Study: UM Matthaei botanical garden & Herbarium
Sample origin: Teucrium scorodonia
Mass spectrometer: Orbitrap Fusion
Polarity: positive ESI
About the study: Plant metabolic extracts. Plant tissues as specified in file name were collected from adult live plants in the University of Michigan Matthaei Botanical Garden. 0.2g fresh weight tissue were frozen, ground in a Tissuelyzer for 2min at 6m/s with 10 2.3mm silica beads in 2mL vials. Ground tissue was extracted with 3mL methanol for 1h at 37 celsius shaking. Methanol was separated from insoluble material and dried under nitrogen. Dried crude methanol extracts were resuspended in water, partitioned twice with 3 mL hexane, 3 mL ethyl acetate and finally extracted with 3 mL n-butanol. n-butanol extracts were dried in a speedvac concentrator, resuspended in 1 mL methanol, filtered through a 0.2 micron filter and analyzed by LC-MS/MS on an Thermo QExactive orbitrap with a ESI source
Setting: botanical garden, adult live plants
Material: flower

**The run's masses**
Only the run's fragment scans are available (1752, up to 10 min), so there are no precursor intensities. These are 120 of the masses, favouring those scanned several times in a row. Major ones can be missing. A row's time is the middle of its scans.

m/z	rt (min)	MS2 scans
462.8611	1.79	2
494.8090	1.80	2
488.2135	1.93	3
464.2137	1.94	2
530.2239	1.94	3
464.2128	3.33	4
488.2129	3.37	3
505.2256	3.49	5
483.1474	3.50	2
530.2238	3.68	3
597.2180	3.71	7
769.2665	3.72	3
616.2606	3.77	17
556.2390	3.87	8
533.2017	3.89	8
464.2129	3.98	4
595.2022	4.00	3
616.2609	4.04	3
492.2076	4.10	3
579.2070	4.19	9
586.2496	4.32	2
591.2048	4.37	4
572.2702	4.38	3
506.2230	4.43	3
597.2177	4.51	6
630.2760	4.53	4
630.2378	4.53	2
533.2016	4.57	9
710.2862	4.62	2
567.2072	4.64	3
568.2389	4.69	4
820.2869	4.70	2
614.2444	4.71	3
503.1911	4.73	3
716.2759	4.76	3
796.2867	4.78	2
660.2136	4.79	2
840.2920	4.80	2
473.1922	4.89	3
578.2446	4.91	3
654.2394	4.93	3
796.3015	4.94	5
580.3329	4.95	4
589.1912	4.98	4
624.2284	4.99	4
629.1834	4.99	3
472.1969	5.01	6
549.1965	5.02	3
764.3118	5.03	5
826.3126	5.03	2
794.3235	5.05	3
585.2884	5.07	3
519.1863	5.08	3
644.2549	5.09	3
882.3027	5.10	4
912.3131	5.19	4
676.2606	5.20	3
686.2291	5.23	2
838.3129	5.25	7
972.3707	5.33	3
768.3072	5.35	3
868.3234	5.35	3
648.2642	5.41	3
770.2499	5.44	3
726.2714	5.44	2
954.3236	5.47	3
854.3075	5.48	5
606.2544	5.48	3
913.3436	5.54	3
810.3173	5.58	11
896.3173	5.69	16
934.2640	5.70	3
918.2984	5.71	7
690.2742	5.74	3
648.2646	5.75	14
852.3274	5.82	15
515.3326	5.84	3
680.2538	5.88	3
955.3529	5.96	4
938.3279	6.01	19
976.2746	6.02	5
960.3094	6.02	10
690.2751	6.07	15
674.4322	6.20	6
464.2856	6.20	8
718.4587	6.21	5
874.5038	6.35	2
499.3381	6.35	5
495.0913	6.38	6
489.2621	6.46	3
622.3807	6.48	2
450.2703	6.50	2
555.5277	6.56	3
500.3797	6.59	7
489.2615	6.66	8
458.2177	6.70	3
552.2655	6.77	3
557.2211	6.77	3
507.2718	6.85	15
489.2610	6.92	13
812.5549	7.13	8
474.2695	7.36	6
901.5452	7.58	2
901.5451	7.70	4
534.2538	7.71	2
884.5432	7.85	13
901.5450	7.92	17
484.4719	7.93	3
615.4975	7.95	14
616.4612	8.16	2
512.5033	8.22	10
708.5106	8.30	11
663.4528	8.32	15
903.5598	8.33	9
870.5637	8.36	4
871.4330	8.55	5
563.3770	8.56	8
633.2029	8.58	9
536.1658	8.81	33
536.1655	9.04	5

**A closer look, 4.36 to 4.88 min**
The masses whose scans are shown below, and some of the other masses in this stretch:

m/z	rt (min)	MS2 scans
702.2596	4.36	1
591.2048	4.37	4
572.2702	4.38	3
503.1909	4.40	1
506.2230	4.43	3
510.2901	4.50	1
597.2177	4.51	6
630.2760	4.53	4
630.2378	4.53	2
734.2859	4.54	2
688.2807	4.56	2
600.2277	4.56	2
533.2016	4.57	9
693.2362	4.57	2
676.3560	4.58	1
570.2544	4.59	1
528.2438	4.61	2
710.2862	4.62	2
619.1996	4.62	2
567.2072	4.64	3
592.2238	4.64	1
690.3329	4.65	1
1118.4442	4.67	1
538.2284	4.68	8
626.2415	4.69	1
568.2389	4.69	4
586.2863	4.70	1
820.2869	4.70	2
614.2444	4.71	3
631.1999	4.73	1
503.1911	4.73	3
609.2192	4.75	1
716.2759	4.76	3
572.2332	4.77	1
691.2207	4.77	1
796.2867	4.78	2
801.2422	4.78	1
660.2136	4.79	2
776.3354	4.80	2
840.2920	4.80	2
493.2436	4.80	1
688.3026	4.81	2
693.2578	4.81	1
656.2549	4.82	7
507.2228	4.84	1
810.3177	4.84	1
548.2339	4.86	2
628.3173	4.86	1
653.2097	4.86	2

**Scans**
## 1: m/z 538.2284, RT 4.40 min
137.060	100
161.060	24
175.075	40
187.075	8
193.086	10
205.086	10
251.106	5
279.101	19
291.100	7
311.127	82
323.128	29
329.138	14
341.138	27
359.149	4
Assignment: Formula C26H32O11, ion [M+NH4]+. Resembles Dehydrodiconiferyl alcohol 4-O-beta-D-glucopyranoside (COc1cc(C2Oc3c(OC)cc(C=CCO)cc3C2CO)ccc1OC1OC(CO)C(O)C(O)C1O) but not peak for peak; possibly an isomer.
Fragment ions: 137.060 = C8H9O2+; 161.060 = C10H9O2+; 175.075 = C11H11O2+; 187.075 = C12H11O2+; 193.086 = C11H13O3+; 205.086 = C12H13O3+; 251.106 = C17H15O2+; 279.101 = C18H15O3+; 291.100 = C19H15O3+; 311.127 = C19H19O4+; 329.138 = C19H21O5+; 341.138 = C20H21O5+; 359.149 = C20H23O6+

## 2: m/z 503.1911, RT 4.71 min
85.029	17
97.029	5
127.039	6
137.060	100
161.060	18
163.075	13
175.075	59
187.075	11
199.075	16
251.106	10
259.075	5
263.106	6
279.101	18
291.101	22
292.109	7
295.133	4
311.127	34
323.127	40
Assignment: This mass peaks at the same time as that of scan 1, and together they fit one molecule, C26H32O11, as [M+NH4]+ there and [M+H-H2O]+ here. The ion is then C26H31O10+.
Fragment ions: 85.029 = C4H5O2+; 97.029 = C5H5O2+; 127.039 = C6H7O3+; 137.060 = C8H9O2+; 161.060 = C10H9O2+; 163.075 = C10H11O2+; 175.075 = C11H11O2+; 187.075 = C12H11O2+; 199.075 = C13H11O2+; 251.106 = C17H15O2+; 259.075 = C18H11O2+; 263.106 = C18H15O2+; 279.101 = C18H15O3+; 291.101 = C19H15O3+; 295.133 = C19H19O3+; 311.127 = C19H19O4+; 323.127 = C20H19O4+

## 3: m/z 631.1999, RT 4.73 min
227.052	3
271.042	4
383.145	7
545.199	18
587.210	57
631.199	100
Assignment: Likely formula C29H36O14 ([M+Na]+, ion C29H36NaO14+). (p = 0.97).
Fragment ions: 227.052 = C8H12NaO6+; 271.042 = C9H12NaO8+; 545.199 = C26H34NaO11+; 587.210 = C28H36NaO12+; 631.199 = precursor

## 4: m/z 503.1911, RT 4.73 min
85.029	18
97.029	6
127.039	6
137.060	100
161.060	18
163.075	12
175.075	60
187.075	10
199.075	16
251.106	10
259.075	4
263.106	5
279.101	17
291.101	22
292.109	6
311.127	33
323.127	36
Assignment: This mass peaks at the same time as that of scan 1, and together they fit one molecule, C26H32O11, as [M+NH4]+ there and [M+H-H2O]+ here. So this ion is probably C26H31O10+.
Fragment ions: 85.029 = C4H5O2+; 97.029 = C5H5O2+; 127.039 = C6H7O3+; 137.060 = C8H9O2+; 161.060 = C10H9O2+; 163.075 = C10H11O2+; 175.075 = C11H11O2+; 187.075 = C12H11O2+; 199.075 = C13H11O2+; 251.106 = C17H15O2+; 259.075 = C18H11O2+; 263.106 = C18H15O2+; 279.101 = C18H15O3+; 291.101 = C19H15O3+; 311.127 = C19H19O4+; 323.127 = C20H19O4+

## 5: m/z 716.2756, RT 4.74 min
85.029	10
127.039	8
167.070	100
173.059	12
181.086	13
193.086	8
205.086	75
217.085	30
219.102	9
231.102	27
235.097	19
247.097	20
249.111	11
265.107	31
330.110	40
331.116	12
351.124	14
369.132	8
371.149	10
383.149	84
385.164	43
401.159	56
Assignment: Likely formula C32H42O17 ([M+NH4]+, ion C32H46NO17+). (p = 0.99). Likely class: Lignan glycosides.
Fragment ions: 85.029 = C4H5O2+; 127.039 = C6H7O3+; 167.070 = C9H11O3+; 173.059 = C11H9O2+; 181.086 = C10H13O3+; 193.086 = C11H13O3+; 205.086 = C12H13O3+; 217.085 = C13H13O3+; 219.102 = C13H15O3+; 231.102 = C14H15O3+; 235.097 = C13H15O4+; 247.097 = C14H15O4+; 249.111 = C14H17O4+; 265.107 = C14H17O5+; 330.110 = C18H18O6+•; 331.116 = C18H19O6+; 351.124 = C21H19O5+; 369.132 = C21H21O6+; 371.149 = C21H23O6+; 383.149 = C22H23O6+; 385.164 = C22H25O6+; 401.159 = C22H25O7+

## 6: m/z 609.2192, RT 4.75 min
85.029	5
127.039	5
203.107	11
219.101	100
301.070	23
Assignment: Comes out with scan 3, and together they fit one molecule, C29H36O14, as [M+Na]+ there and [M+H]+ here. The ion is then C29H37O14+.
Fragment ions: 85.029 = C4H5O2+; 127.039 = C6H7O3+; 203.107 = C13H15O2+; 219.101 = C13H15O3+; 301.070 = C16H13O6+

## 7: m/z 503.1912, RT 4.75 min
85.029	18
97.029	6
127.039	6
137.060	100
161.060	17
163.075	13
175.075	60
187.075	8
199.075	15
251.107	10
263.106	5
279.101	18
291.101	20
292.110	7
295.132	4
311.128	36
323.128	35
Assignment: This mass peaks at the same time as that of scan 1, and the two masses fit one molecule, C26H32O11, as [M+NH4]+ there and [M+H-H2O]+ here. That would make the ion C26H31O10+.
Fragment ions: 85.029 = C4H5O2+; 97.029 = C5H5O2+; 127.039 = C6H7O3+; 137.060 = C8H9O2+; 161.060 = C10H9O2+; 163.075 = C10H11O2+; 175.075 = C11H11O2+; 187.075 = C12H11O2+; 199.075 = C13H11O2+; 251.107 = C17H15O2+; 263.106 = C18H15O2+; 279.101 = C18H15O3+; 291.101 = C19H15O3+; 295.132 = C19H19O3+; 311.128 = C19H19O4+; 323.128 = C20H19O4+

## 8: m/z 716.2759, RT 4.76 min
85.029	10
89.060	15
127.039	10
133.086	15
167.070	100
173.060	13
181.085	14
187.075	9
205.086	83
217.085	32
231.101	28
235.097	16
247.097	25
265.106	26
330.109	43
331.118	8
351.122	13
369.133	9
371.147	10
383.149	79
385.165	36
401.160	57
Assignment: Likely formula C32H42O17 ([M+NH4]+, ion C32H46NO17+). (p = 0.99).
Fragment ions: 85.029 = C4H5O2+; 89.060 = C4H9O2+; 127.039 = C6H7O3+; 133.086 = C6H13O3+; 167.070 = C9H11O3+; 173.060 = C11H9O2+; 181.085 = C10H13O3+; 187.075 = C12H11O2+; 205.086 = C12H13O3+; 217.085 = C13H13O3+; 231.101 = C14H15O3+; 235.097 = C13H15O4+; 247.097 = C14H15O4+; 265.106 = C14H17O5+; 330.109 = C18H18O6+•; 331.118 = C18H19O6+; 351.122 = C21H19O5+; 369.133 = C21H21O6+; 383.149 = C22H23O6+; 385.165 = C22H25O6+; 401.160 = C22H25O7+

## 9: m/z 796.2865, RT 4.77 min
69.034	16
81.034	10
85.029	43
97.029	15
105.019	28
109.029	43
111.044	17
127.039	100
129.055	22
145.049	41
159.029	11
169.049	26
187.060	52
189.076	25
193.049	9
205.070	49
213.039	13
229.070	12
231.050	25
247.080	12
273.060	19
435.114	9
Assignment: Likely formula C33H46O21 ([M+NH4]+, ion C33H50NO21+). (p = 0.79).
Fragment ions: 69.034 = C4H5O+; 81.034 = C5H5O+; 85.029 = C4H5O2+; 97.029 = C5H5O2+; 105.019 = C3H5O4+; 109.029 = C6H5O2+; 111.044 = C6H7O2+; 127.039 = C6H7O3+; 129.055 = C6H9O3+; 145.049 = C6H9O4+; 159.029 = C6H7O5+; 169.049 = C8H9O4+; 187.060 = C8H11O5+; 189.076 = C8H13O5+; 193.049 = C10H9O4+; 205.070 = C8H13O6+; 213.039 = C9H9O6+; 229.070 = C10H13O6+; 231.050 = C9H11O7+; 273.060 = C11H13O8+; 435.114 = C17H23O13+

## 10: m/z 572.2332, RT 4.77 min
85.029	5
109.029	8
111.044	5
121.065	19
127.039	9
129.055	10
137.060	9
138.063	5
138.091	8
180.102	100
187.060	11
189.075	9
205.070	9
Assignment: Ion formula C26H38NO13+; adduct and structure open. (p = 1.00). Likely class: Organooxygen compounds.
Fragment ions: 85.029 = C4H5O2+; 109.029 = C6H5O2+; 111.044 = C6H7O2+; 121.065 = C8H9O+; 127.039 = C6H7O3+; 129.055 = C6H9O3+; 137.060 = C8H9O2+; 138.091 = C8H12NO+; 180.102 = C10H14NO2+; 187.060 = C8H11O5+; 189.075 = C8H13O5+; 205.070 = C8H13O6+

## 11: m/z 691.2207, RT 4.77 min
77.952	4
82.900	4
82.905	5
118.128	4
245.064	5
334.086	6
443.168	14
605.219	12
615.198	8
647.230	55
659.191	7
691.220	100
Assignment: Best ion formula, uncertain: C31H40NaO16+. (p = 0.84).
Chance of each structure for C31H40O16 [M+Na]+: COc1cc(C2OCC(Cc3ccc(OC)c(OC4OC(COC(=O)CC(=O)O)C(O)C(O)C4O)c3OC)C2CO)cc(OC)c1O (in silico): 0.07; COc1cc(CC2COC(O)C2Cc2cc(OC)c(OC3OC(COC(=O)CC(=O)O)C(O)C(O)C3O)c(OC)c2)cc(OC)c1O (in silico): 0.03; not listed: 0.90
Fragment ions: 245.064 = C8H14NaO7+; 605.219 = C28H38NaO13+; 647.230 = C30H40NaO14+; 691.220 = precursor

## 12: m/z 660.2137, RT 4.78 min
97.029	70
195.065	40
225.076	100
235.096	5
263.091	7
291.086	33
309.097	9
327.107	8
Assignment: Likely formula C28H34O17 ([M+NH4]+, ion C28H38NO17+). (p = 0.96).
Chance of each structure for C28H34O17 [M+NH4]+: COc1cc(C(=O)OCC2(O)COC(OC3C(Oc4ccc(O)c(C(=O)O)c4)OC(CO)C(O)C3O)C2O)cc(OC)c1OC (in silico): 0.14; COc1cc(C(=O)O)ccc1OC1OC(CO)C(O)C(O)C1OC1OCC(O)(COC(=O)c2cc(OC)c(O)c(OC)c2)C1O: 0.05; not listed: 0.81
Fragment ions: 97.029 = C5H5O2+; 195.065 = C10H11O4+; 225.076 = C11H13O5+; 235.096 = C13H15O4+; 263.091 = C14H15O5+; 291.086 = C15H15O6+; 309.097 = C15H17O7+; 327.107 = C15H19O8+

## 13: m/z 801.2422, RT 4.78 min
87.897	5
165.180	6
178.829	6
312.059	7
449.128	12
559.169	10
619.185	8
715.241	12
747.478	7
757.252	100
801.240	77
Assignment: Appears at about the same time as scan 9, and the two masses fit one molecule, C33H46O21, as [M+NH4]+ there and [M+Na]+ here. That would make the ion C33H46NaO21+.
Fragment ions: 559.169 = C24H31O15+; 715.241 = C30H44NaO18+; 757.252 = C32H46NaO19+; 801.240 = precursor

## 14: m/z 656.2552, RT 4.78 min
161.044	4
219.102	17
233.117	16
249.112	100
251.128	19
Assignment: Likely formula C30H38O15 ([M+NH4]+, ion C30H42NO15+). (p = 0.99). Likely class: Lignan glycosides.
Fragment ions: 161.044 = C6H9O5+; 219.102 = C13H15O3+; 233.117 = C14H17O3+; 249.112 = C14H17O4+; 251.128 = C14H19O4+

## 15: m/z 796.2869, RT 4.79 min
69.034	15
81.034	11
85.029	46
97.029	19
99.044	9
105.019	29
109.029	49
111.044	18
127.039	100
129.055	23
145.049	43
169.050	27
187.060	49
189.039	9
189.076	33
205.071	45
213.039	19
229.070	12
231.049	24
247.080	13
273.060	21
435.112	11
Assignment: Likely formula C33H46O21 ([M+NH4]+, ion C33H50NO21+). (p = 0.79).
Fragment ions: 69.034 = C4H5O+; 81.034 = C5H5O+; 85.029 = C4H5O2+; 97.029 = C5H5O2+; 99.044 = C5H7O2+; 105.019 = C3H5O4+; 109.029 = C6H5O2+; 111.044 = C6H7O2+; 127.039 = C6H7O3+; 129.055 = C6H9O3+; 145.049 = C6H9O4+; 169.050 = C8H9O4+; 187.060 = C8H11O5+; 189.039 = C7H9O6+; 189.076 = C8H13O5+; 205.071 = C8H13O6+; 213.039 = C9H9O6+; 229.070 = C10H13O6+; 231.049 = C9H11O7+; 273.060 = C11H13O8+; 435.112 = C17H23O13+

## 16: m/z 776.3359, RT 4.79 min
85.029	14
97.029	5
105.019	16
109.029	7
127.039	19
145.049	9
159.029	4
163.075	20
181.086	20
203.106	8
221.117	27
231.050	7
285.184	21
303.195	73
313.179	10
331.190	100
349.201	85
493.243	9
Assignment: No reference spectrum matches. Formula: undetermined. Low-mass fragments fit 109.029 C6H5O2+, 105.019 C3H5O4+, 97.029 C5H5O2+, 85.029 C4H5O2+.

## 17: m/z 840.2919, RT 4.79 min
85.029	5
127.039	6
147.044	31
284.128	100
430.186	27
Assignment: Ion formula C38H50NO20+; adduct and structure open. (p = 0.98).
Fragment ions: 85.029 = C4H5O2+; 127.039 = C6H7O3+; 147.044 = C9H7O2+; 284.128 = C17H18NO3+; 430.186 = C23H28NO7+

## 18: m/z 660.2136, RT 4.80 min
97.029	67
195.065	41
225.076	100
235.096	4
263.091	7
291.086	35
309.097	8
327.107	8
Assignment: Likely formula C28H34O17 ([M+NH4]+, ion C28H38NO17+). (p = 0.96).
Chance of each structure for C28H34O17 [M+NH4]+: COc1cc(C(=O)OCC2(O)COC(OC3C(Oc4ccc(O)c(C(=O)O)c4)OC(CO)C(O)C3O)C2O)cc(OC)c1OC (in silico): 0.14; COc1cc(C(=O)O)ccc1OC1OC(CO)C(O)C(O)C1OC1OCC(O)(COC(=O)c2cc(OC)c(O)c(OC)c2)C1O: 0.05; not listed: 0.81
Fragment ions: 97.029 = C5H5O2+; 195.065 = C10H11O4+; 225.076 = C11H13O5+; 235.096 = C13H15O4+; 263.091 = C14H15O5+; 291.086 = C15H15O6+; 309.097 = C15H17O7+; 327.107 = C15H19O8+

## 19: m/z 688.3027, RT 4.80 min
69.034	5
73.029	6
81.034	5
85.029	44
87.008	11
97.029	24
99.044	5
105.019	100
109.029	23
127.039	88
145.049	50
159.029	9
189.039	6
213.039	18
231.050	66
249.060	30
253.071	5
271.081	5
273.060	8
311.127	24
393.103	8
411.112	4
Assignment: Likely formula C28H46O18 ([M+NH4]+, ion C28H50NO18+). (p = 0.96).
Fragment ions: 69.034 = C4H5O+; 73.029 = C3H5O2+; 81.034 = C5H5O+; 85.029 = C4H5O2+; 87.008 = C3H3O3+; 97.029 = C5H5O2+; 99.044 = C5H7O2+; 105.019 = C3H5O4+; 109.029 = C6H5O2+; 127.039 = C6H7O3+; 145.049 = C6H9O4+; 159.029 = C6H7O5+; 189.039 = C7H9O6+; 213.039 = C9H9O6+; 231.050 = C9H11O7+; 249.060 = C9H13O8+; 253.071 = C12H13O6+; 271.081 = C12H15O7+; 273.060 = C11H13O8+; 311.127 = C19H19O4+; 393.103 = C15H21O12+; 411.112 = C15H23O13+

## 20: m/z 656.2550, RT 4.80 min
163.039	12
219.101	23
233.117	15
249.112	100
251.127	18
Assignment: Likely formula C30H38O15 ([M+NH4]+, ion C30H42NO15+). (p = 0.99). Likely class: Lignan glycosides.
Fragment ions: 163.039 = C9H7O3+; 219.101 = C13H15O3+; 233.117 = C14H17O3+; 249.112 = C14H17O4+; 251.127 = C14H19O4+

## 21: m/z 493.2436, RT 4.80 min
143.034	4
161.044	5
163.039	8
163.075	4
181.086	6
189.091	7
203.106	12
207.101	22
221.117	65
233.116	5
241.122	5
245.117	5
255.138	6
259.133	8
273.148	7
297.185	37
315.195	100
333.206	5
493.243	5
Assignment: Best ion formula, uncertain: C26H37O9+. (p = 0.84).
Fragment ions: 143.034 = C6H7O4+; 161.044 = C6H9O5+; 163.039 = C9H7O3+; 163.075 = C10H11O2+; 181.086 = C10H13O3+; 189.091 = C12H13O2+; 203.106 = C13H15O2+; 207.101 = C12H15O3+; 221.117 = C13H17O3+; 233.116 = C14H17O3+; 241.122 = C16H17O2+; 245.117 = C15H17O3+; 255.138 = C17H19O2+; 259.133 = C16H19O3+; 273.148 = C17H21O3+; 297.185 = C20H25O2+; 315.195 = C20H27O3+; 333.206 = C20H29O4+; 493.243 = precursor

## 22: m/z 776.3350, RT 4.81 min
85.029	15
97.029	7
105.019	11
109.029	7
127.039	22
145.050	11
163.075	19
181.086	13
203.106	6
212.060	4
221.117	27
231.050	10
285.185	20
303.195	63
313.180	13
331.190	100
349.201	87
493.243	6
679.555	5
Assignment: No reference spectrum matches. Formula: undetermined. Low-mass fragments fit 109.029 C6H5O2+, 105.019 C3H5O4+, 97.029 C5H5O2+, 85.029 C4H5O2+.

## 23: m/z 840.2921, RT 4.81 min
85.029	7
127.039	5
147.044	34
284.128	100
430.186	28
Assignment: Ion formula C38H50NO20+; adduct and structure open. (p = 0.98). Likely class: Organooxygen compounds.
Fragment ions: 85.029 = C4H5O2+; 127.039 = C6H7O3+; 147.044 = C9H7O2+; 284.128 = C17H18NO3+; 430.186 = C23H28NO7+

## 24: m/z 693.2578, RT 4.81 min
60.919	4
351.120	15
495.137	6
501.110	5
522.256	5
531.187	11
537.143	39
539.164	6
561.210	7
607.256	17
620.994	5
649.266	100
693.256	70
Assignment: Elutes with scan 19, and the two masses fit one molecule, C28H46O18, as [M+NH4]+ there and [M+Na]+ here. The ion is then C28H46NaO18+.
Fragment ions: 495.137 = C19H27O15+; 501.110 = C17H25O17+; 531.187 = C18H36NaO16+; 607.256 = C25H44NaO15+; 649.266 = C27H46NaO16+; 693.256 = precursor

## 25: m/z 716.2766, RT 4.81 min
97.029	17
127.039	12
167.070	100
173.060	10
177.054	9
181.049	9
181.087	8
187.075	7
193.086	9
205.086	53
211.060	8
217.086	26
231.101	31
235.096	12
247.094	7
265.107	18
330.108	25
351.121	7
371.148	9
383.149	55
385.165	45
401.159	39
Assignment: Likely formula C32H42O17 ([M+NH4]+, ion C32H46NO17+). (p = 0.99). Likely class: Lignan glycosides.
Fragment ions: 97.029 = C5H5O2+; 127.039 = C6H7O3+; 167.070 = C9H11O3+; 173.060 = C11H9O2+; 177.054 = C10H9O3+; 181.049 = C9H9O4+; 181.087 = C10H13O3+; 187.075 = C12H11O2+; 193.086 = C11H13O3+; 205.086 = C12H13O3+; 211.060 = C10H11O5+; 217.086 = C13H13O3+; 231.101 = C14H15O3+; 235.096 = C13H15O4+; 265.107 = C14H17O5+; 371.148 = C21H23O6+; 383.149 = C22H23O6+; 385.165 = C22H25O6+; 401.159 = C22H25O7+

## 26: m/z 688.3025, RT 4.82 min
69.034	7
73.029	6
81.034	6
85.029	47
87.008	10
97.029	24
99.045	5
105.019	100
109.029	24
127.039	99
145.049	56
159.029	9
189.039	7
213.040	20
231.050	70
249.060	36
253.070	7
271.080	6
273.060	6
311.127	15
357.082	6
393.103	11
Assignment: Likely formula C28H46O18 ([M+NH4]+, ion C28H50NO18+). (p = 0.96).
Fragment ions: 69.034 = C4H5O+; 73.029 = C3H5O2+; 81.034 = C5H5O+; 85.029 = C4H5O2+; 87.008 = C3H3O3+; 97.029 = C5H5O2+; 99.045 = C5H7O2+; 105.019 = C3H5O4+; 109.029 = C6H5O2+; 127.039 = C6H7O3+; 145.049 = C6H9O4+; 159.029 = C6H7O5+; 189.039 = C7H9O6+; 213.040 = C9H9O6+; 231.050 = C9H11O7+; 249.060 = C9H13O8+; 253.070 = C12H13O6+; 271.080 = C12H15O7+; 273.060 = C11H13O8+; 311.127 = C19H19O4+; 357.082 = C15H17O10+; 393.103 = C15H21O12+

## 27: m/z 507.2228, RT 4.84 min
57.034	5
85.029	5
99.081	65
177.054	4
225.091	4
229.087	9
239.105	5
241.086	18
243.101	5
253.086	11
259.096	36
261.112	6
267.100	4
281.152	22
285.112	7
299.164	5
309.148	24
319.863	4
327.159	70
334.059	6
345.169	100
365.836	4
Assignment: Likely formula C26H34O10 ([M+H]+, ion C26H35O10+). (p = 0.95).
Fragment ions: 57.034 = C3H5O+; 85.029 = C4H5O2+; 99.081 = C6H11O+; 177.054 = C10H9O3+; 225.091 = C15H13O2+; 229.087 = C14H13O3+; 241.086 = C15H13O3+; 243.101 = C15H15O3+; 253.086 = C16H13O3+; 259.096 = C15H15O4+; 261.112 = C15H17O4+; 281.152 = C19H21O2+; 285.112 = C17H17O4+; 299.164 = C19H23O3+; 309.148 = C20H21O3+; 327.159 = C20H23O4+; 345.169 = C20H25O5+

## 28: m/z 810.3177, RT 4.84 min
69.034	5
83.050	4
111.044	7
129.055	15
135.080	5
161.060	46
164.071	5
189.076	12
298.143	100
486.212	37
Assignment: Likely formula C38H51NO18 ([M+H]+, ion C38H52NO18+). (p = 0.98).
Fragment ions: 69.034 = C4H5O+; 83.050 = C5H7O+; 111.044 = C6H7O2+; 129.055 = C6H9O3+; 135.080 = C9H11O+; 161.060 = C10H9O2+; 164.071 = C9H10NO2+; 189.076 = C8H13O5+; 298.143 = C18H20NO3+; 486.212 = C26H32NO8+

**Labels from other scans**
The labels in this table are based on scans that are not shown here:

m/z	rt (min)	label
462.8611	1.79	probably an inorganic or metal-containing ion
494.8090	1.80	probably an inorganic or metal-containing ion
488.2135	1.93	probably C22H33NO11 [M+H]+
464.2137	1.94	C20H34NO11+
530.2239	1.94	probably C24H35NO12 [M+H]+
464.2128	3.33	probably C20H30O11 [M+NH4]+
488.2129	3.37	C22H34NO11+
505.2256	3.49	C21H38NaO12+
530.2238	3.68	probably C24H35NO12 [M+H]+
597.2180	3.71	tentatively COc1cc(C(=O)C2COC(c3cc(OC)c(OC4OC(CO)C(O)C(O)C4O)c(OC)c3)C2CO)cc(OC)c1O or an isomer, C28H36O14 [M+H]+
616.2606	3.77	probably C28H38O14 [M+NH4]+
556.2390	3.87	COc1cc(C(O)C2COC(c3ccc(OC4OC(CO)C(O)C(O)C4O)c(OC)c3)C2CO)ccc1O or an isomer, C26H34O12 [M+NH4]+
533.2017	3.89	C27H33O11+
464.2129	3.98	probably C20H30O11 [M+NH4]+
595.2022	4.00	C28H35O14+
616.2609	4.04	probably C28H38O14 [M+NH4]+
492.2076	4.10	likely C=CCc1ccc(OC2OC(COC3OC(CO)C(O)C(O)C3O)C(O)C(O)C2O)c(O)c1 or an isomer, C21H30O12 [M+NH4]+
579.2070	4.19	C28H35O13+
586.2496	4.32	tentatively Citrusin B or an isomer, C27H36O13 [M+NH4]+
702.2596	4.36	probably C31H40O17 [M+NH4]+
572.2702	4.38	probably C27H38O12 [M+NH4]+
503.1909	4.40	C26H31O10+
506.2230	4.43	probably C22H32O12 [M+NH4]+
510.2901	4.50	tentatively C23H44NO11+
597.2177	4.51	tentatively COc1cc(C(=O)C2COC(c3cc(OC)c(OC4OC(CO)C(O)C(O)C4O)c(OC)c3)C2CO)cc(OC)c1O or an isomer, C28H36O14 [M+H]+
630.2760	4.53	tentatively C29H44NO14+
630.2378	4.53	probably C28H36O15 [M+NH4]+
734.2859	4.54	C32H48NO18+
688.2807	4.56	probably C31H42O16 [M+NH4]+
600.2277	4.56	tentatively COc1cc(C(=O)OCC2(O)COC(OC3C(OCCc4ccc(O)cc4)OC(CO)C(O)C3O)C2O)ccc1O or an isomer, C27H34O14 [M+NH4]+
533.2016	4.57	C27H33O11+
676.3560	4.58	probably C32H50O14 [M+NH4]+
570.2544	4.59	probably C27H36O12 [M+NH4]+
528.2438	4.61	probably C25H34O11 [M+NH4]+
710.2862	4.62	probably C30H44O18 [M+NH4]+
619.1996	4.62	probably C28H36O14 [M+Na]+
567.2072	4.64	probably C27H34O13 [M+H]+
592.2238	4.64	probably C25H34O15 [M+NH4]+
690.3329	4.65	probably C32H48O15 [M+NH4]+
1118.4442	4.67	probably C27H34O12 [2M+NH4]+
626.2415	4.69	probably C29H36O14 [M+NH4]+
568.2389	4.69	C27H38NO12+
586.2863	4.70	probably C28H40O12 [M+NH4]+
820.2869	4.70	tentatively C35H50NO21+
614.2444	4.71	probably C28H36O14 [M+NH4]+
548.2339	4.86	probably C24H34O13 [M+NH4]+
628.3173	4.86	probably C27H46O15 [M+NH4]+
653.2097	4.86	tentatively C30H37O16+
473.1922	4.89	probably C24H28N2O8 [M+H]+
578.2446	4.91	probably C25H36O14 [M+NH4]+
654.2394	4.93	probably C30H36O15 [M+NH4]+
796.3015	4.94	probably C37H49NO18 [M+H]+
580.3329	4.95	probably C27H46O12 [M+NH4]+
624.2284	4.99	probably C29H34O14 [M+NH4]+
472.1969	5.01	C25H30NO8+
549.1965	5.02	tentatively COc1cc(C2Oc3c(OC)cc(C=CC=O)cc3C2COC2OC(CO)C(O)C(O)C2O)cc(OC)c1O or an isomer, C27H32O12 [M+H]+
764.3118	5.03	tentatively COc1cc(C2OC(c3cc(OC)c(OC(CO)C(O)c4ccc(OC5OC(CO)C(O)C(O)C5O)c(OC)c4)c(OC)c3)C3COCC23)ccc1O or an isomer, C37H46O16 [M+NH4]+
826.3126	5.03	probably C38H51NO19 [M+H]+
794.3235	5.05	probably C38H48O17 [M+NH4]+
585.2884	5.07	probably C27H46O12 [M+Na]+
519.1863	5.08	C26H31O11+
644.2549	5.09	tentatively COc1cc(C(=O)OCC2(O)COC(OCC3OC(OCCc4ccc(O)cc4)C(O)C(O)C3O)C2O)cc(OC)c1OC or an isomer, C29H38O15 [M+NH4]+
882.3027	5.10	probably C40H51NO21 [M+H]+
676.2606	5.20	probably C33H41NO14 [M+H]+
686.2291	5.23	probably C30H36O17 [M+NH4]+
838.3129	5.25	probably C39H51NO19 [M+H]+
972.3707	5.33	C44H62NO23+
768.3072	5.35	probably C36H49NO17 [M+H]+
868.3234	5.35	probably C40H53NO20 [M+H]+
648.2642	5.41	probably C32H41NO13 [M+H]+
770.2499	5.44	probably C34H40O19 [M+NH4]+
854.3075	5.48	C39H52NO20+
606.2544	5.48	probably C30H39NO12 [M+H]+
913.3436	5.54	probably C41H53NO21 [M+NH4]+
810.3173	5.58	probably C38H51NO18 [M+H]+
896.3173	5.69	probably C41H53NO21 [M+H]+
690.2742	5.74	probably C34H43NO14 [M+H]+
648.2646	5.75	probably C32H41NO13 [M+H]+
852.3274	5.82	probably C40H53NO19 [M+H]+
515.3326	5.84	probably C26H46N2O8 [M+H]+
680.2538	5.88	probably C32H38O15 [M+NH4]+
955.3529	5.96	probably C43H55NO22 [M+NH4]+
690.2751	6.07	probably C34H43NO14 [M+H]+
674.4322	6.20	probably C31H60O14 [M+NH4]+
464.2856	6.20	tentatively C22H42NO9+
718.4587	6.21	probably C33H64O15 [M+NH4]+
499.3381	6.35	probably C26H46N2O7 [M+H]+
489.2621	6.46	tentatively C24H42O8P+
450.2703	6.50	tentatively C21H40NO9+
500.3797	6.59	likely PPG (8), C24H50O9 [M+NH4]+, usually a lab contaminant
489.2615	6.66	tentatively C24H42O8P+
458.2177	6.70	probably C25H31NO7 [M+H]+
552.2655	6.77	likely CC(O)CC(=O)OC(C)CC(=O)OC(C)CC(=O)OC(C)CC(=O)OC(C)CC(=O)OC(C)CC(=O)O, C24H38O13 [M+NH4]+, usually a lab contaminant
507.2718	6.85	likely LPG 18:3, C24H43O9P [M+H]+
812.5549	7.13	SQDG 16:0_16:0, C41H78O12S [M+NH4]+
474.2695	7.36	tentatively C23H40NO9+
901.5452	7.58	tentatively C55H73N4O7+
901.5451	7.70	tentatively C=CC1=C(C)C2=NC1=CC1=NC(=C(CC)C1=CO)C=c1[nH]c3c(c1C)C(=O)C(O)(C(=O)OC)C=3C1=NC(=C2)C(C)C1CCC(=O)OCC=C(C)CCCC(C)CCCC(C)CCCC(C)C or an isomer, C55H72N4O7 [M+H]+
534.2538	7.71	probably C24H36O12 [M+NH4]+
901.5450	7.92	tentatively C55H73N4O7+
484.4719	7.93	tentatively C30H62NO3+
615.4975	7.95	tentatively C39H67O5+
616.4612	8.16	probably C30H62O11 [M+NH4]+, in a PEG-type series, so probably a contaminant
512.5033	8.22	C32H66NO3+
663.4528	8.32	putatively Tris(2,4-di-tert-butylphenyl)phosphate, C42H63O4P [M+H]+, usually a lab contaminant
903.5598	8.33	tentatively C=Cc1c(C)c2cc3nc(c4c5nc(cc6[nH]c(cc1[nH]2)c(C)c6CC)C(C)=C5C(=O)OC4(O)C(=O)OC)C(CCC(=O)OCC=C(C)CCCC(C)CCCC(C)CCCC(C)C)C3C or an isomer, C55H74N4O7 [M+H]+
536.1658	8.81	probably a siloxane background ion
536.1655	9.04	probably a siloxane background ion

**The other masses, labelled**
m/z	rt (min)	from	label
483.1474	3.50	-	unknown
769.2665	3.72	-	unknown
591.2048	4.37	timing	probably [M+Na]+ of the molecule that gives 586.2496 (tentatively Citrusin B or an isomer)
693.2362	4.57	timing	probably [M+Na]+ of the molecule that gives 688.2807 (C31H42O16)
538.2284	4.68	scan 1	tentatively Dehydrodiconiferyl alcohol 4-O-beta-D-glucopyranoside or an isomer, C26H32O11 [M+NH4]+
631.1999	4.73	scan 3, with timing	probably [M+Na]+ of the molecule that gives 609.2192 (C29H36O14)
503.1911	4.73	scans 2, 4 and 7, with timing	probably [M+H-H2O]+ of the molecule that gives 538.2284 (C26H32O11)
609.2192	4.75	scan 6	probably C29H36O14 [M+H]+
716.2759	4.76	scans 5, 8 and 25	probably C32H42O17 [M+NH4]+
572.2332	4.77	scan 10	C26H38NO13+
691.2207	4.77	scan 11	tentatively C31H40NaO16+
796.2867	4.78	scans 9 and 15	probably C33H46O21 [M+NH4]+
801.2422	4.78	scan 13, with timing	probably [M+Na]+ of the molecule that gives 796.2867 (C33H46O21)
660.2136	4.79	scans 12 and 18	probably C28H34O17 [M+NH4]+
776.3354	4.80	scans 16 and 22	unknown
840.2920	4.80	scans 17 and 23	C38H50NO20+
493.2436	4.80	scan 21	tentatively C26H37O9+
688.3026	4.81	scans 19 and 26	probably C28H46O18 [M+NH4]+
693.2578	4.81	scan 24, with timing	probably [M+Na]+ of the molecule that gives 688.3026 (C28H46O18)
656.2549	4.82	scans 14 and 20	probably C30H38O15 [M+NH4]+
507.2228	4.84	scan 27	probably C26H34O10 [M+H]+
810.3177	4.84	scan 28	probably C38H51NO18 [M+H]+
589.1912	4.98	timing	probably [M+H-H2O]+ of the molecule that gives 624.2284 (C29H34O14)
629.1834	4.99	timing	probably [M+Na]+ of the molecule that gives 624.2284 (C29H34O14)
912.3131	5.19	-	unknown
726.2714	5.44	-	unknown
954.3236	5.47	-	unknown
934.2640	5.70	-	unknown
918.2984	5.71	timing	probably [M+Na]+ of the molecule that gives 896.3173 (C41H53NO21)
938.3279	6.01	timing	probably [M+H]+ of the molecule that gives 955.3529 (C43H55NO22)
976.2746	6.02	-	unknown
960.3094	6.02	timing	probably [M+Na]+ of the molecule that gives 955.3529 (C43H55NO22)
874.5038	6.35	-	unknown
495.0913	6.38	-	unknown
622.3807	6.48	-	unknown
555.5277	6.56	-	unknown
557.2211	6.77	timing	probably [M+Na]+ of the molecule that gives 552.2655 (C24H38O13), usually a lab contaminant
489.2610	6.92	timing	probably [M+H-H2O]+ of the molecule that gives 507.2718 (likely LPG 18:3)
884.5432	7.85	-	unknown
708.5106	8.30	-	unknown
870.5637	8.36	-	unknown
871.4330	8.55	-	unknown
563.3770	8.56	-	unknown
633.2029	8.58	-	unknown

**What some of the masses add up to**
- At 4.32 min, 2 masses probably come from one molecule, tentatively Citrusin B or an isomer (C27H36O13): 586.2496 [M+NH4]+ and 591.2048 [M+Na]+.
- At 4.56 min, 2 masses probably come from one molecule, C31H42O16: 688.2807 [M+NH4]+ and 693.2362 [M+Na]+.
- At 4.68 min, 2 masses probably come from one molecule, tentatively Dehydrodiconiferyl alcohol 4-O-beta-D-glucopyranoside or an isomer (C26H32O11): 538.2284 [M+NH4]+ and 503.1911 [M+H-H2O]+.
- At 4.75 min, 2 masses probably come from one molecule, C29H36O14: 609.2192 [M+H]+ and 631.1999 [M+Na]+.
- At 4.78 min, 2 masses probably come from one molecule, C33H46O21: 796.2867 [M+NH4]+ and 801.2422 [M+Na]+.
- At 4.81 min, 2 masses probably come from one molecule, C28H46O18: 688.3026 [M+NH4]+ and 693.2578 [M+Na]+.
- At 4.99 min, 3 masses probably come from one molecule, C29H34O14: 624.2284 [M+NH4]+, 629.1834 [M+Na]+ and 589.1912 [M+H-H2O]+.
- At 5.69 min, 2 masses probably come from one molecule, C41H53NO21: 896.3173 [M+H]+ and 918.2984 [M+Na]+.
- At 5.96 min, 3 masses probably come from one molecule, C43H55NO22: 955.3529 [M+NH4]+, 938.3279 [M+H]+ and 960.3094 [M+Na]+.
- At 6.77 min, 2 masses probably come from one molecule, likely CC(O)CC(=O)OC(C)CC(=O)OC(C)CC(=O)OC(C)CC(=O)OC(C)CC(=O)OC(C)CC(=O)O (C24H38O13), usually a lab contaminant: 552.2655 [M+NH4]+ and 557.2211 [M+Na]+.
- At 6.85 min, 2 masses probably come from one molecule, likely LPG 18:3 (C24H43O9P): 507.2718 [M+H]+ and 489.2610 [M+H-H2O]+.